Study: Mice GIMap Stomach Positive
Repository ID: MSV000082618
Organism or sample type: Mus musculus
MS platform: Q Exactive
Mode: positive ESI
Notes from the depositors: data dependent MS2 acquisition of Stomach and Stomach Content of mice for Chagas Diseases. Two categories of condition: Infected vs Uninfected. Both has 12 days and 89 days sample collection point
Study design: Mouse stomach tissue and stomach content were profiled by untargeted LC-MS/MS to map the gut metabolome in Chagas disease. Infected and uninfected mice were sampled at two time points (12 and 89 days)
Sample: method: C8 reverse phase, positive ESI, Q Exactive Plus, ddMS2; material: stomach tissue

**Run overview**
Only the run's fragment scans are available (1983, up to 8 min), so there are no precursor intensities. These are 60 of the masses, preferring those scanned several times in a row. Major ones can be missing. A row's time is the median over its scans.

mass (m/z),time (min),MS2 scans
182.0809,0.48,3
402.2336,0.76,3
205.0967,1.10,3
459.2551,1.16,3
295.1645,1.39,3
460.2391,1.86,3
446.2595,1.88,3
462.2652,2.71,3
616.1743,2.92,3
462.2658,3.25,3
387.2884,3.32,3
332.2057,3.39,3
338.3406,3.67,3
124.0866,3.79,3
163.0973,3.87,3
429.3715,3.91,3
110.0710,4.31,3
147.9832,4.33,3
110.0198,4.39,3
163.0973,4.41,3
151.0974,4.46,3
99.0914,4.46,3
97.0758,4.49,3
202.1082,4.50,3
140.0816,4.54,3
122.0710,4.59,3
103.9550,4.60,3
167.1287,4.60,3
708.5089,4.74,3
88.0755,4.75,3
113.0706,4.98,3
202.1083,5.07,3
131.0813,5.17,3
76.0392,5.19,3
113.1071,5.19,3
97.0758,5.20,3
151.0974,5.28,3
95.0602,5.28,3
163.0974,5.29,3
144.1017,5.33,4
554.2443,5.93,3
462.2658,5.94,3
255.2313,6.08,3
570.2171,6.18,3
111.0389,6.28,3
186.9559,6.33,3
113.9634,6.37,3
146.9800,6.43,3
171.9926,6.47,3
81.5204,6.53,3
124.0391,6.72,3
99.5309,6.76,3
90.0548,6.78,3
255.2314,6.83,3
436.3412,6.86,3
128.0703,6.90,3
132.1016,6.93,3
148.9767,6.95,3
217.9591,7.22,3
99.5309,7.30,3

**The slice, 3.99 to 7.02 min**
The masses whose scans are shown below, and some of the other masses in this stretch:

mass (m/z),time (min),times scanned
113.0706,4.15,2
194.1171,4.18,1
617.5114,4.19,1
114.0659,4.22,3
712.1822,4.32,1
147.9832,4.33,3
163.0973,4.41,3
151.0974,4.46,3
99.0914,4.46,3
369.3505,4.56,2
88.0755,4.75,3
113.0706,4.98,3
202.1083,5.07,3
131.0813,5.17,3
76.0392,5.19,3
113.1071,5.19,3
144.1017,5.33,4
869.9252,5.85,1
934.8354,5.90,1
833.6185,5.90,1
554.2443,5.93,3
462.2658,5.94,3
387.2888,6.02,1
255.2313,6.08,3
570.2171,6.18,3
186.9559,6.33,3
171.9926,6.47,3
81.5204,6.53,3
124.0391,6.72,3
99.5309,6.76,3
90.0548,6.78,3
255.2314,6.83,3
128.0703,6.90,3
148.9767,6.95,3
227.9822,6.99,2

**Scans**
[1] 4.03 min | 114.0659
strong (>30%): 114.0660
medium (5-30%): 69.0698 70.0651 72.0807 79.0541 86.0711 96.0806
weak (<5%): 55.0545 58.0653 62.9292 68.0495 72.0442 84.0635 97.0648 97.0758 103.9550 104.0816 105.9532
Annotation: Composition C4H8N3O+; not identified further.

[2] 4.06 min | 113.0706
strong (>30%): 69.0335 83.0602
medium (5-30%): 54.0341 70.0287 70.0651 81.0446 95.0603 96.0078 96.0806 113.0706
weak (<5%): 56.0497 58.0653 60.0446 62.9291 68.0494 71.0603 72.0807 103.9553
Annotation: Likely formula C5H8N2O ([M+H]+, ion C5H9N2O+). (p = 0.74).
Peak formulas, by exact mass:
- m/z 54.0341 C3H4N+ (loss of C2H5NO)
- m/z 56.0497 C3H6N+ (loss of C2H3NO)
- m/z 58.0653 C3H8N+ (loss of C2HNO)
- m/z 60.0446 C2H6NO+ (loss of C3H3N)
- m/z 69.0335 C4H5O+ (loss of CH4N2)
- m/z 70.0287 C3H4NO+ (loss of C2H5N)
- m/z 70.0651 C4H8N+ (loss of HNCO)
- m/z 81.0446 C4H5N2+ (loss of CH4O)
- m/z 83.0602 C4H7N2+ (loss of CH2O)
- m/z 95.0603 C5H7N2+ (loss of H2O)
- m/z 113.0706 precursor

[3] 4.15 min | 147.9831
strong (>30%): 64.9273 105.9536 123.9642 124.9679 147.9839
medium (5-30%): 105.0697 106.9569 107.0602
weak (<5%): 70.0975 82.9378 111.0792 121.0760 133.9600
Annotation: Likely inorganic or metal-containing ion. (p = 0.80)

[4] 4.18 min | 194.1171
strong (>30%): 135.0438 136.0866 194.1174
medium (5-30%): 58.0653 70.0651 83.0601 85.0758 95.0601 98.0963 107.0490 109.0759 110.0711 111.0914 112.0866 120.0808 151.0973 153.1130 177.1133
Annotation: Composition C11H16NO2+; not identified further.

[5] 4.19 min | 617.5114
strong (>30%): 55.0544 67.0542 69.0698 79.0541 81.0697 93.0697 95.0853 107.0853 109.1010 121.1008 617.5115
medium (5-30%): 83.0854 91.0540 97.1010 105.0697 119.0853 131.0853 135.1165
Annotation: Ion formula probably C39H69O5+.
Peak formulas, by exact mass:
- m/z 55.0544 C4H7+
- m/z 67.0542 C5H7+
- m/z 69.0698 C5H9+
- m/z 79.0541 C6H7+
- m/z 81.0697 C6H9+
- m/z 83.0854 C6H11+
- m/z 91.0540 C7H7+
- m/z 93.0697 C7H9+
- m/z 95.0853 C7H11+
- m/z 97.1010 C7H13+
- m/z 105.0697 C8H9+
- m/z 107.0853 C8H11+
- m/z 109.1010 C8H13+
- m/z 119.0853 C9H11+
- m/z 121.1008 C9H13+
- m/z 131.0853 C10H11+
- m/z 135.1165 C10H15+
- m/z 617.5115 precursor

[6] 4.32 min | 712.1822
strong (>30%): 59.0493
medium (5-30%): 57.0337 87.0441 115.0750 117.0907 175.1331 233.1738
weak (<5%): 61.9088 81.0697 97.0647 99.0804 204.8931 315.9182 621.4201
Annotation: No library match. Formula candidates: C27H39NO19P+, score 0.29; C32H35NNaO16+, score 0.22. Low-mass fragments fit 117.0907 C6H13O2+, 115.0750 C6H11O2+, 87.0441 C4H7O2+, 59.0493 C3H7O+, 57.0337 C3H5O+.

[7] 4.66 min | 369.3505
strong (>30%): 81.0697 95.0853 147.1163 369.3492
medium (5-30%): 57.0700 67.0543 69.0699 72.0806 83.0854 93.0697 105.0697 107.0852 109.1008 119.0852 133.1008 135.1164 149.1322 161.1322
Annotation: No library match. No formula scored well. Low-mass fragments fit 161.1322 C12H17+, 149.1322 C11H17+, 147.1163 C11H15+, 135.1164 C10H15+, 133.1008 C10H13+, 119.0852 C9H11+, 109.1008 C8H13+, 107.0852 C8H11+, 105.0697 C8H9+, 95.0853 C7H11+, 93.0697 C7H9+, 83.0854 C6H11+, 81.0697 C6H9+, 72.0806 C4H10N+, 69.0699 C5H9+, 67.0543 C5H7+, 57.0700 C4H9+.

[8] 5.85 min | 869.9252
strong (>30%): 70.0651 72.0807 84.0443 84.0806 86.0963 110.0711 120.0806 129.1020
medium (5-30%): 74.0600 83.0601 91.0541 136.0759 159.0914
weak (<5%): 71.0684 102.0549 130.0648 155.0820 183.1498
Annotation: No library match. No formula scored well. Low-mass fragments fit 159.0914 C10H11N2+, 136.0759 C8H10NO+, 129.1020 C6H13N2O+, 120.0806 C8H10N+, 110.0711 C5H8N3+, 91.0541 C7H7+, 86.0963 C5H12N+, 84.0806 C5H10N+, 84.0443 C4H6NO+, 83.0601 C4H7N2+, 74.0600 C3H8NO+, 72.0807 C4H10N+, 70.0651 C4H8N+. Often a marker: 136.0759 (tyrosine immonium), 120.0806 (phenylalanine immonium), 110.0711 (histidine immonium); isomers are possible.

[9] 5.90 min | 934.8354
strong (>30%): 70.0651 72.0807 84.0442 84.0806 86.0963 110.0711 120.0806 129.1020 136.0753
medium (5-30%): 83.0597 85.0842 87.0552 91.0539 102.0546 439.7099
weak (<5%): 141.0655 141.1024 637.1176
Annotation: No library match. No formula scored well. Low-mass fragments fit 136.0753 C8H10NO+, 129.1020 C6H13N2O+, 120.0806 C8H10N+, 110.0711 C5H8N3+, 102.0546 C4H8NO2+, 91.0539 C7H7+, 87.0552 C3H7N2O+, 86.0963 C5H12N+, 84.0806 C5H10N+, 84.0442 C4H6NO+, 83.0597 C4H7N2+, 72.0807 C4H10N+, 70.0651 C4H8N+. Often a marker: 136.0753 (tyrosine immonium), 120.0806 (phenylalanine immonium), 110.0711 (histidine immonium); isomers are possible.

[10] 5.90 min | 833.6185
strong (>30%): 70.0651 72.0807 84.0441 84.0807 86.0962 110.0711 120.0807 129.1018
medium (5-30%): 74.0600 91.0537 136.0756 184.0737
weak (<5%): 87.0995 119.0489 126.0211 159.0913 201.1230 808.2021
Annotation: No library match. No formula scored well. Low-mass fragments fit 136.0756 C8H10NO+, 129.1018 C6H13N2O+, 120.0807 C8H10N+, 110.0711 C5H8N3+, 91.0537 C7H7+, 86.0962 C5H12N+, 84.0807 C5H10N+, 84.0441 C4H6NO+, 74.0600 C3H8NO+, 72.0807 C4H10N+, 70.0651 C4H8N+. Often a marker: 136.0756 (tyrosine immonium), 120.0807 (phenylalanine immonium), 110.0711 (histidine immonium); isomers are possible.

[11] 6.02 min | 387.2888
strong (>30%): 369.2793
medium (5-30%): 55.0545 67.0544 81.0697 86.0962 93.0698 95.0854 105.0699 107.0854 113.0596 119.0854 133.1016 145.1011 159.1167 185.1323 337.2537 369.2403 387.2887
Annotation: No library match. No formula scored well. Precursor loses H2O to 369.2793. Low-mass fragments fit 159.1167 C12H15+, 145.1011 C11H13+, 119.0854 C9H11+, 113.0596 C6H9O2+, 107.0854 C8H11+, 105.0699 C8H9+, 95.0854 C7H11+, 93.0698 C7H9+, 86.0962 C5H12N+, 81.0697 C6H9+, 67.0544 C5H7+, 55.0545 C4H7+. Often a marker: 86.0962 (leucine or isoleucine immonium); isomers are possible.

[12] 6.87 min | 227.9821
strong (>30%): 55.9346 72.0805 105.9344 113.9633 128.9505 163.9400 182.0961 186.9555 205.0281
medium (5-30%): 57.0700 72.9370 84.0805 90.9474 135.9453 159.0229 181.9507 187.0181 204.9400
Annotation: Probably not a sample metabolite as such: iron adduct ion, FeC6H8N2O4+. (p = 0.84)

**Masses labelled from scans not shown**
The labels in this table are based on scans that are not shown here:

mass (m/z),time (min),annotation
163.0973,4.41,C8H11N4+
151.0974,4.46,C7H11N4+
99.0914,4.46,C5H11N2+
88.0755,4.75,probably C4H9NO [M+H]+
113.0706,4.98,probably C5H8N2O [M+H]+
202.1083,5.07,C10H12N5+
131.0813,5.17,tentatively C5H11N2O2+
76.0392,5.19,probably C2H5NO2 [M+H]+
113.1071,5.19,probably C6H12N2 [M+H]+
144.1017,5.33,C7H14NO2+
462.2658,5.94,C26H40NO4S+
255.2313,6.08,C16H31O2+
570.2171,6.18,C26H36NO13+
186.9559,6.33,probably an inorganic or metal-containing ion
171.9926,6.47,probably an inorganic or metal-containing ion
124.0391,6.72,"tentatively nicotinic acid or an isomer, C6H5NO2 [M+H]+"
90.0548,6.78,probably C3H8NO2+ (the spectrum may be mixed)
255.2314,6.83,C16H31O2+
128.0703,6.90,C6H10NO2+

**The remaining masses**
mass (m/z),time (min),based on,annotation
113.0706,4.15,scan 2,probably C5H8N2O [M+H]+
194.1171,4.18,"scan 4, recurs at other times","probably C11H16NO2+ (perhaps background, or a peak's tail)"
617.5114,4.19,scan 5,tentatively C39H69O5+
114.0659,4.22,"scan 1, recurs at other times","probably C4H8N3O+ (perhaps background, or a peak's tail)"
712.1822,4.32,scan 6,unknown
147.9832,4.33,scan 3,probably an inorganic or metal-containing ion
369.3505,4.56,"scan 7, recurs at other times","unknown (perhaps background, or a peak's tail)"
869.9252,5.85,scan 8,unknown
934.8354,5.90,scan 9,unknown
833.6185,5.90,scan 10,unknown
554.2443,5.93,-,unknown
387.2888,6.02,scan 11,unknown
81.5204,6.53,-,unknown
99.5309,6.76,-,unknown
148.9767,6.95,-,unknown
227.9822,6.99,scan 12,probably an iron adduct ion